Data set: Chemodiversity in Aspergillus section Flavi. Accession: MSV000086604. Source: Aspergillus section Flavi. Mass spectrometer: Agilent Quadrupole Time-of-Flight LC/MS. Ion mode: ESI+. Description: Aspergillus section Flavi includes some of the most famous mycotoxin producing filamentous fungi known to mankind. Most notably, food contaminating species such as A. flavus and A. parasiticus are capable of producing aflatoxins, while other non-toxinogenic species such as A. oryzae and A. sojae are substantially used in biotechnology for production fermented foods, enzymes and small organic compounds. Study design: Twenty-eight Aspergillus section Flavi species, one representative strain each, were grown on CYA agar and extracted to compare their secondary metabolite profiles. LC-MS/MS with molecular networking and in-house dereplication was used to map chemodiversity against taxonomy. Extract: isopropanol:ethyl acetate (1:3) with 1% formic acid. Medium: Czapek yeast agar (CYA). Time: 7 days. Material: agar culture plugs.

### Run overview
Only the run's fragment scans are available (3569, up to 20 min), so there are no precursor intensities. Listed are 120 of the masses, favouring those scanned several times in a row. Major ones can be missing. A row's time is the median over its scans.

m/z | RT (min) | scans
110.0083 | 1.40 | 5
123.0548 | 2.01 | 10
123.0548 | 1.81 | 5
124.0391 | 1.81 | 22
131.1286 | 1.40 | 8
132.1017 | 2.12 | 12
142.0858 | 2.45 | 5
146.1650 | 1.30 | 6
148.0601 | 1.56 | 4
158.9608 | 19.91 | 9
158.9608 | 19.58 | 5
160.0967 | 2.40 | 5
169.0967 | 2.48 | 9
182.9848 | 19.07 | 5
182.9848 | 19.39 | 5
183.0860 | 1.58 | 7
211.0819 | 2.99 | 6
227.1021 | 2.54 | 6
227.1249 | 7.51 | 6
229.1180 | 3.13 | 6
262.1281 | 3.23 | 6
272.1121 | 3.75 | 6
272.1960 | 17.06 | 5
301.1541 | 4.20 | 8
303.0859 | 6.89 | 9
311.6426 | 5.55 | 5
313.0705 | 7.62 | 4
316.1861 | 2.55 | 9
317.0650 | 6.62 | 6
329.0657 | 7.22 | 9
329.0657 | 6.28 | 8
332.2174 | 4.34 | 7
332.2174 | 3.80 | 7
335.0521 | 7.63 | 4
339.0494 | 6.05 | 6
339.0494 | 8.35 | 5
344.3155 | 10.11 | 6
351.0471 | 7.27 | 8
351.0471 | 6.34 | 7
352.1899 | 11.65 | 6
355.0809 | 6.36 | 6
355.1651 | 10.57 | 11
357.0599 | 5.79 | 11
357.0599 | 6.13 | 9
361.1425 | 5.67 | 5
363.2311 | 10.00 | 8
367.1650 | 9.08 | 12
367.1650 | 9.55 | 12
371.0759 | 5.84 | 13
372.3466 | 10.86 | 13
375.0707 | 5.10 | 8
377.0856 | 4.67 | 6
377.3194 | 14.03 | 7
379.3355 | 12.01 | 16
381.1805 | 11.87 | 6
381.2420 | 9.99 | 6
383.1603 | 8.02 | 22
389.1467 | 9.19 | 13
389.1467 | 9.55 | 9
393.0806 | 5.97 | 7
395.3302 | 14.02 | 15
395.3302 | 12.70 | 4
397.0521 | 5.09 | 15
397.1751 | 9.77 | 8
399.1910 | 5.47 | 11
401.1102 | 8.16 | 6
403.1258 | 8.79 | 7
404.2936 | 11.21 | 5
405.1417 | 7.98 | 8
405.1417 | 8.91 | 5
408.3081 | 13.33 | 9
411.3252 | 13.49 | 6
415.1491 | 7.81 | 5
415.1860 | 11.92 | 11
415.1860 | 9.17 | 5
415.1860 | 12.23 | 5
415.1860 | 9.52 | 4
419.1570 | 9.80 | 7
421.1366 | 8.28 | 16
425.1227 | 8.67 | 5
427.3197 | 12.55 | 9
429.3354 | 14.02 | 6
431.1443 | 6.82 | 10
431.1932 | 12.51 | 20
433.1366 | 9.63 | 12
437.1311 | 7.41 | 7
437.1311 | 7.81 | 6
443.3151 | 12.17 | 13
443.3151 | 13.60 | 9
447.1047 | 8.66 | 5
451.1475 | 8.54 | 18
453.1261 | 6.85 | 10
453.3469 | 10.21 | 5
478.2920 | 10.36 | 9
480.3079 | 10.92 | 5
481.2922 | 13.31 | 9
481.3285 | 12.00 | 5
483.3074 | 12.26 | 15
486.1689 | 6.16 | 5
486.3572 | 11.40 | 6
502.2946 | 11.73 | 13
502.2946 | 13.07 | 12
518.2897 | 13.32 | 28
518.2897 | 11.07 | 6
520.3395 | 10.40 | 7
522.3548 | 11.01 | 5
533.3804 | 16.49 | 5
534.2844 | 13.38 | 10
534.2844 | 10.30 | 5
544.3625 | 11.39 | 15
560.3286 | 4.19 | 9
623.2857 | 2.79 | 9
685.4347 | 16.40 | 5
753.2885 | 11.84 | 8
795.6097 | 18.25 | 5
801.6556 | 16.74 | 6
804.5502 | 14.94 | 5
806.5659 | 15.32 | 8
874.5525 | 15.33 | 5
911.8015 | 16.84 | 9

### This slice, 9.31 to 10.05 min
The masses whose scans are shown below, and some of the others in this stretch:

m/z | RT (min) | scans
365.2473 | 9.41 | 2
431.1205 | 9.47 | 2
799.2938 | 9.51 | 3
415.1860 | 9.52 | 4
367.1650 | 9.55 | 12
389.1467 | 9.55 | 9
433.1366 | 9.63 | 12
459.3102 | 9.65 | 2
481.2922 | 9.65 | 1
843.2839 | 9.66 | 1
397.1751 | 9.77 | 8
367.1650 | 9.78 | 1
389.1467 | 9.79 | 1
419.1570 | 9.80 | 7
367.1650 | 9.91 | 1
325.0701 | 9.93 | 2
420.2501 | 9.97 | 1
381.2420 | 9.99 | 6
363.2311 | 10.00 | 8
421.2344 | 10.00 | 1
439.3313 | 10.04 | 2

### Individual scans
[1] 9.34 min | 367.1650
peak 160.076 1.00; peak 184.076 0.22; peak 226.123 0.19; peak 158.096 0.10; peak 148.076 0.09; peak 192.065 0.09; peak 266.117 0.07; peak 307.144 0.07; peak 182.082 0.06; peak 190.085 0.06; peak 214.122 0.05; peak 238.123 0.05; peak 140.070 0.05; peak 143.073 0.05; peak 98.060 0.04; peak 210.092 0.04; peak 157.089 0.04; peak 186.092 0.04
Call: The ion is C21H23N2O4+. Confidence 0.98.
Peaks:
- 307.144 C19H19N2O2+ loss of C2H4O2
- 266.117 C17H16NO2+
- 238.123 C16H16NO+
- 226.123 C15H16NO+
- 214.122 C14H16NO+
- 210.092 C14H12NO+
- 192.065 C10H10NO3+
- 190.085 C11H12NO2+
- 186.092 C12H12NO+
- 184.076 C12H10NO+
- 160.076 C10H10NO+
- 158.096 C11H12N+
- 148.076 C9H10NO+
- 140.070 C7H10NO2+
- 98.060 C5H8NO+

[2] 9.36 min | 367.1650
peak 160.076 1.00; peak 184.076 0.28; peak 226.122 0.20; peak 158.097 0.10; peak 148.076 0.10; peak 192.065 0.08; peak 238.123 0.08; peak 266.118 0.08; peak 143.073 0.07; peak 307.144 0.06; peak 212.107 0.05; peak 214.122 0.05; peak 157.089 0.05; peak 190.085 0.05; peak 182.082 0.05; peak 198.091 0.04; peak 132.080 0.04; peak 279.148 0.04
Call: The ion is C21H23N2O4+. Confidence 0.98.
Peaks:
- 307.144 C19H19N2O2+ loss of C2H4O2
- 279.148 C18H19N2O+ loss of C3H4O3
- 266.118 C17H16NO2+
- 238.123 C16H16NO+
- 226.122 C15H16NO+
- 214.122 C14H16NO+
- 212.107 C14H14NO+
- 198.091 C13H12NO+
- 192.065 C10H10NO3+
- 190.085 C11H12NO2+
- 184.076 C12H10NO+
- 182.082 C9H12NO3+
- 160.076 C10H10NO+
- 158.097 C11H12N+
- 148.076 C9H10NO+
- 132.080 C9H10N+

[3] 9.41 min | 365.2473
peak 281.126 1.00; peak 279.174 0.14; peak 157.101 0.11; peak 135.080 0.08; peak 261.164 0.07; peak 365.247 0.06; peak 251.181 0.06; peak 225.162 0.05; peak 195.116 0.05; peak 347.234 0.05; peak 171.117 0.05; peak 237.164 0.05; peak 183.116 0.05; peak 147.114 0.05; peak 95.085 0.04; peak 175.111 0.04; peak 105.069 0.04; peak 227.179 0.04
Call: Ion formula probably C25H33O2+. Much of the strong signal is not assigned to this ion.

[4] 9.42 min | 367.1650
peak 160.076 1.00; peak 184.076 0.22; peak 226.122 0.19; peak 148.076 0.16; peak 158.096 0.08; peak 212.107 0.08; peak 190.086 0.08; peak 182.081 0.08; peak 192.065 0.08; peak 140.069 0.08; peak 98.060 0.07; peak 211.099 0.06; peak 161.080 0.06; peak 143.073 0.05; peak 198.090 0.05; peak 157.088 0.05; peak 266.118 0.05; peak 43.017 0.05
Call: Likely formula C21H22N2O4 ([M+H]+, ion C21H23N2O4+). Confidence 0.95.
Peaks:
- 266.118 C17H16NO2+
- 226.122 C15H16NO+
- 212.107 C14H14NO+
- 198.090 C13H12NO+
- 192.065 C10H10NO3+
- 190.086 C11H12NO2+
- 184.076 C12H10NO+
- 182.081 C9H12NO3+
- 160.076 C10H10NO+
- 158.096 C11H12N+
- 148.076 C9H10NO+
- 140.069 C7H10NO2+
- 98.060 C5H8NO+
- 43.017 C2H3O+
Structure candidates for C21H22N2O4 [M+H]+, most likely first:
- Speradine a, CC(=O)C1=C(O)C2C3C4C(=O)N(C)c5cccc(c54)CC3C(C)(C)N2C1=O (42%)
- something else (58%)

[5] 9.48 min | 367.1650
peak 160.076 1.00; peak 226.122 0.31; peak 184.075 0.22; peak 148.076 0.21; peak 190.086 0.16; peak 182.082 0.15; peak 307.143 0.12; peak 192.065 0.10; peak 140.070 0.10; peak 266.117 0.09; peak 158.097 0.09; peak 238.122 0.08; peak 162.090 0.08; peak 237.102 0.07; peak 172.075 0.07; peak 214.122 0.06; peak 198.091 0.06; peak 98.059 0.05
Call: Likely formula C21H22N2O4 ([M+H]+, ion C21H23N2O4+). Confidence 0.94.
Peaks:
- 307.143 C19H19N2O2+ loss of C2H4O2
- 266.117 C17H16NO2+
- 238.122 C16H16NO+
- 237.102 C15H13N2O+
- 226.122 C15H16NO+
- 214.122 C14H16NO+
- 198.091 C13H12NO+
- 192.065 C10H10NO3+
- 190.086 C11H12NO2+
- 184.075 C12H10NO+
- 172.075 C11H10NO+
- 160.076 C10H10NO+
- 158.097 C11H12N+
- 148.076 C9H10NO+
- 140.070 C7H10NO2+
- 98.059 C5H8NO+
Structure candidates for C21H22N2O4 [M+H]+, most likely first:
- Speradine a, CC(=O)C1=C(O)C2C3C4C(=O)N(C)c5cccc(c54)CC3C(C)(C)N2C1=O (42%)
- something else (58%)

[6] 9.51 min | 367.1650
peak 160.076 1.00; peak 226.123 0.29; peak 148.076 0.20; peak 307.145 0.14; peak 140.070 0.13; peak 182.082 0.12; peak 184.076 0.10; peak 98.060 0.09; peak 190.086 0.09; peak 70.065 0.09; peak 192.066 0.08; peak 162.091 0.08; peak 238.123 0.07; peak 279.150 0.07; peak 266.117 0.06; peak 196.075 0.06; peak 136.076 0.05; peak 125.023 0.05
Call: Likely formula C21H22N2O4 ([M+H]+, ion C21H23N2O4+). Confidence 0.94.
Peaks:
- 307.145 C19H19N2O2+ loss of C2H4O2
- 279.150 C18H19N2O+ loss of C3H4O3
- 266.117 C17H16NO2+
- 238.123 C16H16NO+
- 226.123 C15H16NO+
- 196.075 C13H10NO+
- 192.066 C10H10NO3+
- 190.086 C11H12NO2+
- 184.076 C12H10NO+
- 182.082 C9H12NO3+
- 162.091 C10H12NO+
- 160.076 C10H10NO+
- 148.076 C9H10NO+
- 140.070 C7H10NO2+
- 136.076 C8H10NO+
- 125.023 C6H5O3+
- 98.060 C5H8NO+
- 70.065 C4H8N+
Structure candidates for C21H22N2O4 [M+H]+, most likely first:
- Speradine a, CC(=O)C1=C(O)C2C3C4C(=O)N(C)c5cccc(c54)CC3C(C)(C)N2C1=O (42%)
- something else (58%)

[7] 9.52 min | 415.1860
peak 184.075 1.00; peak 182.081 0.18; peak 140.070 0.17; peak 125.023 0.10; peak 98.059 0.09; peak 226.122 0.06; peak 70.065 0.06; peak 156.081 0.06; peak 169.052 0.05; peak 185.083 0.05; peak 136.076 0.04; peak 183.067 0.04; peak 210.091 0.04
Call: Formula candidates: C22H27N2O6+, score 0.76. Top candidate: [M+H]+ of C22H26N2O6. Assuming C22H27N2O6+: fragment formulas: 226.122 C15H16NO+, 210.091 C14H12NO+, 184.075 C12H10NO+, 182.081 C9H12NO3+, 156.081 C11H10N+, 140.070 C7H10NO2+, 136.076 C8H10NO+, 125.023 C6H5O3+, 98.059 C5H8NO+, 70.065 C4H8N+. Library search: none.

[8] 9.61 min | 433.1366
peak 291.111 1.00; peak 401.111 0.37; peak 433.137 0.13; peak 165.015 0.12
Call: Likely formula C22H22N2O6 ([M+Na]+, ion C22H22N2NaO6+). Confidence 0.99.
Peaks:
- 433.137 C22H22N2NaO6+ precursor
- 401.111 C21H18N2NaO5+ loss of CH4O
- 291.111 C16H16N2NaO2+
- 165.015 C6H6NaO4+

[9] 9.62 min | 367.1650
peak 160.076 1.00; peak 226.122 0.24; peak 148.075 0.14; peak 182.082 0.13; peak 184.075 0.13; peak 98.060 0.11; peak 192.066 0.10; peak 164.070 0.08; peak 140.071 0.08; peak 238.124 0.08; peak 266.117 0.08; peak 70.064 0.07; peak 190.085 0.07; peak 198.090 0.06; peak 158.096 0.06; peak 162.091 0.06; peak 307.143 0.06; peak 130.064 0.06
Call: Likely formula C21H22N2O4 ([M+H]+, ion C21H23N2O4+). Confidence 0.93.
Peaks:
- 307.143 C19H19N2O2+ loss of C2H4O2
- 266.117 C17H16NO2+
- 226.122 C15H16NO+
- 190.085 C11H12NO2+
- 184.075 C12H10NO+
- 164.070 C9H10NO2+
- 162.091 C10H12NO+
- 160.076 C10H10NO+
- 158.096 C11H12N+
- 148.075 C9H10NO+
- 140.071 C7H10NO2+
- 130.064 C9H8N+
- 98.060 C5H8NO+
- 70.064 C4H8N+
Structure candidates for C21H22N2O4 [M+H]+, most likely first:
- Speradine a, CC(=O)C1=C(O)C2C3C4C(=O)N(C)c5cccc(c54)CC3C(C)(C)N2C1=O (42%)
- something else (58%)

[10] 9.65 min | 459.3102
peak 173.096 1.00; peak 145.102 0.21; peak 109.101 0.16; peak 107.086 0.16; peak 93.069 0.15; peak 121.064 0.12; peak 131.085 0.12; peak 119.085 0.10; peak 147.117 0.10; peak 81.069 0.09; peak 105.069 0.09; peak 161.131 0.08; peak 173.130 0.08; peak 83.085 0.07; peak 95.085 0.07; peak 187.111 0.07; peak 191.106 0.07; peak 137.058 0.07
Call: Likely formula C28H42O5 ([M+H]+, ion C28H43O5+). Confidence 0.84.
Peaks:
- 191.106 C12H15O2+
- 187.111 C13H15O+
- 173.096 C12H13O+
- 161.131 C12H17+
- 147.117 C11H15+
- 145.102 C11H13+
- 131.085 C10H11+
- 121.064 C8H9O+
- 119.085 C9H11+
- 109.101 C8H13+
- 107.086 C8H11+
- 105.069 C8H9+
- 95.085 C7H11+
- 93.069 C7H9+
- 83.085 C6H11+
- 81.069 C6H9+

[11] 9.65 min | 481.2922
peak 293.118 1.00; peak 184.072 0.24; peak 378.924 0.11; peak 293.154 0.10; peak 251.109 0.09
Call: Comes out with scan 10, and together they fit one molecule, C28H42O5, as [M+H]+ there and [M+Na]+ here. That would make the ion C28H42NaO5+.

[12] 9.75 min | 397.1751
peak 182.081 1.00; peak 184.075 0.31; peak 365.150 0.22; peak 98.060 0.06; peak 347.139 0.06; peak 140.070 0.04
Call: Losses from the precursor: CH4O to 365.150. Formula candidates: C22H25N2O5+, score 0.87. Top candidate: [M+H]+ of C22H24N2O5. Assuming C22H25N2O5+: fragments: 365.150 C21H21N2O4+, 347.139 C21H19N2O3+, 184.075 C12H10NO+, 182.081 C9H12NO3+, 140.070 C7H10NO2+, 98.060 C5H8NO+. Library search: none.

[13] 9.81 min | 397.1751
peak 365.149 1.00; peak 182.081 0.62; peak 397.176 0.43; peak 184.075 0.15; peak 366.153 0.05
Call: Likely formula C22H24N2O5 ([M+H]+, ion C22H25N2O5+). Confidence 0.92.
Peaks:
- 397.176 C22H25N2O5+ precursor
- 365.149 C21H21N2O4+ loss of CH4O
- 184.075 C12H10NO+
- 182.081 C9H12NO3+
Structure candidates for C22H24N2O5 [M+H]+, most likely first:
- COC(=O)CC(c1cc2cc(C)cc(C)c2[nH]c1=O)c1c(O)cc(C)n(C)c1=O (in silico) (13%)
- something else (87%)

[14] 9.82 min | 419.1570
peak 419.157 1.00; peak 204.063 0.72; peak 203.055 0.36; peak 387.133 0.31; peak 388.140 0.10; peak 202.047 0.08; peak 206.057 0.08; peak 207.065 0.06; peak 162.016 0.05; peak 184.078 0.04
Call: Appears at about the same time as scan 13, and together they fit one molecule, C22H24N2O5, as [M+H]+ there and [M+Na]+ here. So this ion is probably C22H24N2NaO5+.
Peaks:
- 419.157 C22H24N2NaO5+ precursor
- 388.140 C21H21N2NaO4+•
- 207.065 C11H11O4+
- 206.057 C12H9NNaO+
- 204.063 C9H11NNaO3+
- 203.055 C9H10NNaO3+•
- 202.047 C9H9NNaO3+
- 162.016 C6H5NNaO3+

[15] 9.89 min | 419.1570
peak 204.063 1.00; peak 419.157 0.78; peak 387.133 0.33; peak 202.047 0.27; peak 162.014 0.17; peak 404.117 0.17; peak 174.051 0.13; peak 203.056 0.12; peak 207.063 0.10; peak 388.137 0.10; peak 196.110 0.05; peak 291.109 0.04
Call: Elutes with scan 13, and the two masses fit one molecule, C22H24N2O5, as [M+H]+ there and [M+Na]+ here. That would make the ion C22H24N2NaO5+.
Peaks:
- 419.157 C22H24N2NaO5+ precursor
- 291.109 C16H16N2NaO2+
- 207.063 C9H12NaO4+
- 204.063 C9H11NNaO3+
- 203.056 C11H9NO3+•
- 202.047 C9H9NNaO3+
- 196.110 C12H15NNa+

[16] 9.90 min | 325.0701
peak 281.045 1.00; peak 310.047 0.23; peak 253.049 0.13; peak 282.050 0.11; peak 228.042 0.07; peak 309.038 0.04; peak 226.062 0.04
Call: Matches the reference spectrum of Sterigmatocystin. Formula C18H12O6, ion [M+H]+, structure COc1cc2c(c3oc4cccc(O)c4c(=O)c13)C1C=COC1O2. Belongs to Phenylpropanoids and polyketides / Sterigmatocystins.
Peaks:
- 310.047 C17H10O6+•
- 309.038 C17H9O6+ loss of CH4
- 281.045 C16H9O5+ loss of C2H4O
- 253.049 C15H9O4+ loss of C3H4O2

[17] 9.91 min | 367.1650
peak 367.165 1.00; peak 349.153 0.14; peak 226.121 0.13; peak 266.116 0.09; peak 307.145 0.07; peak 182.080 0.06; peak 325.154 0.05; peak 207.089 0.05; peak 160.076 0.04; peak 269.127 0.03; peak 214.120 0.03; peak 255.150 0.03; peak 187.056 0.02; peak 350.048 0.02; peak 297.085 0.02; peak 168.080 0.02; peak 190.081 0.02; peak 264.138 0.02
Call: Likely formula C21H22N2O4 ([M+H]+, ion C21H23N2O4+). Confidence 0.92. Class: Isoindoles and derivatives.
Peaks:
- 367.165 C21H23N2O4+ precursor
- 349.153 C21H21N2O3+ loss of H2O
- 325.154 C19H21N2O3+ loss of C2H2O
- 307.145 C19H19N2O2+ loss of C2H4O2
- 297.085 C16H13N2O4+ loss of C5H10
- 269.127 C16H17N2O2+ loss of C5H6O2
- 266.116 C17H16NO2+
- 264.138 C18H18NO+
- 226.121 C15H16NO+
- 207.089 C11H13NO3+•
- 182.080 C9H12NO3+
- 168.080 C12H10N+
- 160.076 C10H10NO+
Structure candidates for C21H22N2O4 [M+H]+, most likely first:
- Speradine a, CC(=O)C1=C(O)C2C3C4C(=O)N(C)c5cccc(c54)CC3C(C)(C)N2C1=O (34%)
- something else (66%)

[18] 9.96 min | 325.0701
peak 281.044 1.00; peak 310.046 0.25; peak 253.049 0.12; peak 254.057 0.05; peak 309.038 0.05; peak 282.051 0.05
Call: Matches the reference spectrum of Sterigmatocystin. Formula C18H12O6, ion [M+H]+, structure COc1cc2c(c3oc4cccc(O)c4c(=O)c13)C1C=COC1O2. Compound class: Phenylpropanoids and polyketides > Sterigmatocystins.
Peaks:
- 310.046 C17H10O6+•
- 309.038 C17H9O6+ loss of CH4
- 281.044 C16H9O5+ loss of C2H4O
- 253.049 C15H9O4+ loss of C3H4O2

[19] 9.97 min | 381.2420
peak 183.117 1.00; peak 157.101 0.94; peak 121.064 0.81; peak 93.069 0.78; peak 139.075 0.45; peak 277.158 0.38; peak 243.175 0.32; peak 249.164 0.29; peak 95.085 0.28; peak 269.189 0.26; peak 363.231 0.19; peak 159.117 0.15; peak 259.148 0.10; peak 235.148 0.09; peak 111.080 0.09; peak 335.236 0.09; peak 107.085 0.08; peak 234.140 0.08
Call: The ion is C25H33O3+. Confidence 0.99.
Peaks:
- 363.231 C25H31O2+ loss of H2O
- 335.236 C24H31O+ loss of CH2O2
- 277.158 C20H21O+
- 269.189 C19H25O+
- 249.164 C19H21+
- 243.175 C17H23O+
- 235.148 C18H19+
- 183.117 C14H15+
- 159.117 C12H15+
- 157.101 C12H13+
- 139.075 C8H11O2+
- 121.064 C8H9O+
- 111.080 C7H11O+
- 107.085 C8H11+
- 95.085 C7H11+
- 93.069 C7H9+

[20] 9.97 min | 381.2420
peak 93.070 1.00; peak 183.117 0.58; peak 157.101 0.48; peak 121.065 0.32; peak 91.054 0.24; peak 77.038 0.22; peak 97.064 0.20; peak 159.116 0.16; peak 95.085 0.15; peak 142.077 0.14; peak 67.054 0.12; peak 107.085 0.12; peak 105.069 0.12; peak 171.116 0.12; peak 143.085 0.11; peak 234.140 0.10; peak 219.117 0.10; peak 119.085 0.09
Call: Ion formula probably C25H33O3+. Confidence 0.78.
Peaks:
- 234.140 C18H18+•
- 219.117 C17H15+
- 183.117 C14H15+
- 171.116 C13H15+
- 159.116 C12H15+
- 157.101 C12H13+
- 143.085 C11H11+
- 142.077 C11H10+•
- 121.065 C8H9O+
- 119.085 C9H11+
- 107.085 C8H11+
- 105.069 C8H9+
- 97.064 C6H9O+
- 95.085 C7H11+
- 93.070 C7H9+
- 91.054 C7H7+
- 77.038 C6H5+
- 67.054 C5H7+

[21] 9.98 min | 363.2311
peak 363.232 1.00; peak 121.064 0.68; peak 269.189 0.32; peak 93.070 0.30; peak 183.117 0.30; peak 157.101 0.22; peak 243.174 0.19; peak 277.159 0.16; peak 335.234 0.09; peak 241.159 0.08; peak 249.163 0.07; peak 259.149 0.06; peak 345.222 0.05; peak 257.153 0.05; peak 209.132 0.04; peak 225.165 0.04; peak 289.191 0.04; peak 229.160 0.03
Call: Ion formula probably C25H31O2+. Confidence 0.65.
Peaks:
- 363.232 C25H31O2+ precursor
- 345.222 C25H29O+ loss of H2O
- 277.159 C20H21O+ loss of C5H10O
- 269.189 C19H25O+ loss of C6H6O
- 257.153 C17H21O2+
- 249.163 C19H21+
- 243.174 C17H23O+
- 241.159 C17H21O+
- 209.132 C16H17+
- 183.117 C14H15+
- 157.101 C12H13+
- 121.064 C8H9O+
- 93.070 C7H9+

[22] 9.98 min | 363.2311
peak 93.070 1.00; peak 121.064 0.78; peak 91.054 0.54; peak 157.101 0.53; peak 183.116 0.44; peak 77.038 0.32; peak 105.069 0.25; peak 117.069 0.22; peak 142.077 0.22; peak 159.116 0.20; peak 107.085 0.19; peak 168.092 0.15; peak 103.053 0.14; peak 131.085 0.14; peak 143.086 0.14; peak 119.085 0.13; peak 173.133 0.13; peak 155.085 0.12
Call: Ion formula probably C25H31O2+. Confidence 0.76.
Peaks:
- 183.116 C14H15+
- 168.092 C13H12+•
- 159.116 C12H15+
- 157.101 C12H13+
- 155.085 C12H11+
- 143.086 C11H11+
- 142.077 C11H10+•
- 131.085 C10H11+
- 121.064 C8H9O+
- 119.085 C9H11+
- 117.069 C9H9+
- 107.085 C8H11+
- 105.069 C8H9+
- 93.070 C7H9+
- 91.054 C7H7+
- 77.038 C6H5+

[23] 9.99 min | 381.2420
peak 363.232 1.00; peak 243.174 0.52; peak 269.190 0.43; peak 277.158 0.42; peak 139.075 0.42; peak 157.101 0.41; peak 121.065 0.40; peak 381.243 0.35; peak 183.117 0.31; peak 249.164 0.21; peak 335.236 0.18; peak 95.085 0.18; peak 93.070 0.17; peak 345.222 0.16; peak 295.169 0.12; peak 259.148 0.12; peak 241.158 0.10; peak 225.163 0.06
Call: The ion is C25H33O3+. Confidence 1.00.
Peaks:
- 381.243 C25H33O3+ precursor
- 363.232 C25H31O2+ loss of H2O
- 335.236 C24H31O+ loss of CH2O2
- 295.169 C20H23O2+ loss of C5H10O
- 277.158 C20H21O+
- 269.190 C19H25O+
- 249.164 C19H21+
- 243.174 C17H23O+
- 241.158 C17H21O+
- 225.163 C17H21+
- 183.117 C14H15+
- 157.101 C12H13+
- 139.075 C8H11O2+
- 121.065 C8H9O+
- 95.085 C7H11+
- 93.070 C7H9+

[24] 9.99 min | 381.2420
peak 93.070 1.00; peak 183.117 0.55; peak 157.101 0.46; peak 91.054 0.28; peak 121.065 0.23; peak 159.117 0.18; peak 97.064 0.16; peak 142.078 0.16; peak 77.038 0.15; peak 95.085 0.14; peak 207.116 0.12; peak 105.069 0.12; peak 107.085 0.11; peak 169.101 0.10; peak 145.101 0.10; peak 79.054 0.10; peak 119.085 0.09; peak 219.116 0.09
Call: Ion formula probably C25H33O3+. Confidence 0.78.
Peaks:
- 219.116 C17H15+
- 207.116 C16H15+
- 183.117 C14H15+
- 169.101 C13H13+
- 159.117 C12H15+
- 157.101 C12H13+
- 145.101 C11H13+
- 142.078 C11H10+•
- 121.065 C8H9O+
- 119.085 C9H11+
- 107.085 C8H11+
- 105.069 C8H9+
- 97.064 C6H9O+
- 95.085 C7H11+
- 93.070 C7H9+
- 91.054 C7H7+
- 79.054 C6H7+
- 77.038 C6H5+

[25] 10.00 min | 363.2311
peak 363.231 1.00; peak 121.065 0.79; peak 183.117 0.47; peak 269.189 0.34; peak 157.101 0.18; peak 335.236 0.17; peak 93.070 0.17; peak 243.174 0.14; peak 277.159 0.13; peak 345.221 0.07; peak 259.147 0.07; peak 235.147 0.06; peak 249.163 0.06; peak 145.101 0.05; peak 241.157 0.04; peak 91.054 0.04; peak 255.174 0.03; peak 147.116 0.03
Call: Ion formula probably C25H31O2+. Confidence 0.65.
Peaks:
- 363.231 C25H31O2+ precursor
- 345.221 C25H29O+ loss of H2O
- 335.236 C24H31O+ loss of CO
- 277.159 C20H21O+ loss of C5H10O
- 269.189 C19H25O+ loss of C6H6O
- 259.147 C20H19+
- 255.174 C18H23O+
- 249.163 C19H21+
- 243.174 C17H23O+
- 241.157 C17H21O+
- 235.147 C18H19+
- 157.101 C12H13+
- 147.116 C11H15+
- 145.101 C11H13+
- 121.065 C8H9O+
- 93.070 C7H9+
- 91.054 C7H7+

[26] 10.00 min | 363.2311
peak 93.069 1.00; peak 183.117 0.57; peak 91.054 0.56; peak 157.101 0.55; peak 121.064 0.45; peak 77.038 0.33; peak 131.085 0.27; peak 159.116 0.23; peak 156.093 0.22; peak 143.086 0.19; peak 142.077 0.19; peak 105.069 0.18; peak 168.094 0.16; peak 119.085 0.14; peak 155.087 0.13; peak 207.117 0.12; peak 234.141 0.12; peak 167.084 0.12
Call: Ion formula probably C25H31O2+. Confidence 0.76.
Peaks:
- 207.117 C16H15+
- 183.117 C14H15+
- 168.094 C13H12+•
- 167.084 C13H11+
- 159.116 C12H15+
- 157.101 C12H13+
- 156.093 C12H12+•
- 143.086 C11H11+
- 142.077 C11H10+•
- 131.085 C10H11+
- 121.064 C8H9O+
- 119.085 C9H11+
- 105.069 C8H9+
- 93.069 C7H9+
- 91.054 C7H7+
- 77.038 C6H5+

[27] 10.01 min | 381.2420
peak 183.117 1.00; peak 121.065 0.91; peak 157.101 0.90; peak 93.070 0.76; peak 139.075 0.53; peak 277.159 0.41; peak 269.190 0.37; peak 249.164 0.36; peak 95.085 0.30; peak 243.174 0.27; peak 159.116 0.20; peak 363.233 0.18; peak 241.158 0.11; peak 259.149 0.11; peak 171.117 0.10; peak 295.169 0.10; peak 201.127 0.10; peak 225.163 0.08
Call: The ion is C25H33O3+. Confidence 0.99.
Peaks:
- 363.233 C25H31O2+ loss of H2O
- 295.169 C20H23O2+ loss of C5H10O
- 277.159 C20H21O+
- 269.190 C19H25O+
- 249.164 C19H21+
- 243.174 C17H23O+
- 241.158 C17H21O+
- 225.163 C17H21+
- 201.127 C14H17O+
- 183.117 C14H15+
- 171.117 C13H15+
- 159.116 C12H15+
- 157.101 C12H13+
- 139.075 C8H11O2+
- 121.065 C8H9O+
- 95.085 C7H11+
- 93.070 C7H9+

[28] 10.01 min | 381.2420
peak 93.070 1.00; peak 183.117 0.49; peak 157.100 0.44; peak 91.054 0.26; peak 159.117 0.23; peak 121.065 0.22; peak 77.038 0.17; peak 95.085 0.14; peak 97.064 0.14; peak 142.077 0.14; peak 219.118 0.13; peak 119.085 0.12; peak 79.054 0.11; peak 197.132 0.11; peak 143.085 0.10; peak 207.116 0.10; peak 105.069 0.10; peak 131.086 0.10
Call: Ion formula probably C25H33O3+. Confidence 0.78.
Peaks:
- 207.116 C16H15+
- 197.132 C15H17+
- 183.117 C14H15+
- 159.117 C12H15+
- 157.100 C12H13+
- 143.085 C11H11+
- 142.077 C11H10+•
- 131.086 C10H11+
- 121.065 C8H9O+
- 119.085 C9H11+
- 105.069 C8H9+
- 97.064 C6H9O+
- 95.085 C7H11+
- 93.070 C7H9+
- 91.054 C7H7+
- 79.054 C6H7+
- 77.038 C6H5+

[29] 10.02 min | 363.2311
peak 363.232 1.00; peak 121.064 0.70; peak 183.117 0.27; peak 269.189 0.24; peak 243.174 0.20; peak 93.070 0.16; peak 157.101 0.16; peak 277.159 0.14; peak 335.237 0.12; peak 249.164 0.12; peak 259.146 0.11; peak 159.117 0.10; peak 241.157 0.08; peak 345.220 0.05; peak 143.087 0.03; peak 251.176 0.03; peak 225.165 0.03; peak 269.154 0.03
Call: Ion formula probably C25H31O2+. Confidence 0.65.
Peaks:
- 363.232 C25H31O2+ precursor
- 345.220 C25H29O+ loss of H2O
- 335.237 C24H31O+ loss of CO
- 277.159 C20H21O+ loss of C5H10O
- 269.189 C19H25O+ loss of C6H6O
- 269.154 C18H21O2+ loss of C7H10
- 259.146 C20H19+
- 249.164 C19H21+
- 243.174 C17H23O+
- 241.157 C17H21O+
- 183.117 C14H15+
- 159.117 C12H15+
- 157.101 C12H13+
- 121.064 C8H9O+
- 93.070 C7H9+

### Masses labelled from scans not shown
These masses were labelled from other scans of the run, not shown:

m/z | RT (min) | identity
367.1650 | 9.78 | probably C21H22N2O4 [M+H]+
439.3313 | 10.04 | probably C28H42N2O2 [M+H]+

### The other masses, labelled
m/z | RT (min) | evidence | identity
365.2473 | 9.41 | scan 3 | tentatively C25H33O2+ (the spectrum may be mixed)
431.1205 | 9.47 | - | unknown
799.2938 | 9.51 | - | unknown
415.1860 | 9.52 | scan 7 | unknown
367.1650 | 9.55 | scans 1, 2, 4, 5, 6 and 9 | probably C21H22N2O4 [M+H]+
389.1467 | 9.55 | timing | probably [M+Na]+ of the molecule that gives 367.1650 (C21H22N2O4)
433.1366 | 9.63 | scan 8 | probably C22H22N2O6 [M+Na]+
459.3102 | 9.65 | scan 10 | probably C28H42O5 [M+H]+
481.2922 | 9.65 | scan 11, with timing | probably [M+Na]+ of the molecule that gives 459.3102 (C28H42O5)
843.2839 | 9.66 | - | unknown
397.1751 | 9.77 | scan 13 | probably C22H24N2O5 [M+H]+
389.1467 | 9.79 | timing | probably [M+Na]+ of the molecule that gives 367.1650 (C21H22N2O4)
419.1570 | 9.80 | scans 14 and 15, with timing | probably [M+Na]+ of the molecule that gives 397.1751 (C22H24N2O5)
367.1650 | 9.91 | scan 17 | probably C21H22N2O4 [M+H]+
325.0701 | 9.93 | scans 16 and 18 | putatively Sterigmatocystin, C18H12O6 [M+H]+
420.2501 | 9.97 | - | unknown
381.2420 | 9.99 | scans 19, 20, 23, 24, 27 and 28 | C25H33O3+
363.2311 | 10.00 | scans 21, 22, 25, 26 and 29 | tentatively C25H31O2+
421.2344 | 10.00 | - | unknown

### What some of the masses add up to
- At 9.55 min, 2 masses probably come from one molecule, C21H22N2O4: 367.1650 [M+H]+ and 389.1467 [M+Na]+.
- At 9.65 min, 2 masses probably come from one molecule, C28H42O5: 459.3102 [M+H]+ and 481.2922 [M+Na]+.
- At 9.77 min, 2 masses probably come from one molecule, C22H24N2O5: 397.1751 [M+H]+ and 419.1570 [M+Na]+.
- At 9.78 min, 2 masses probably come from one molecule, C21H22N2O4: 367.1650 [M+H]+ and 389.1467 [M+Na]+.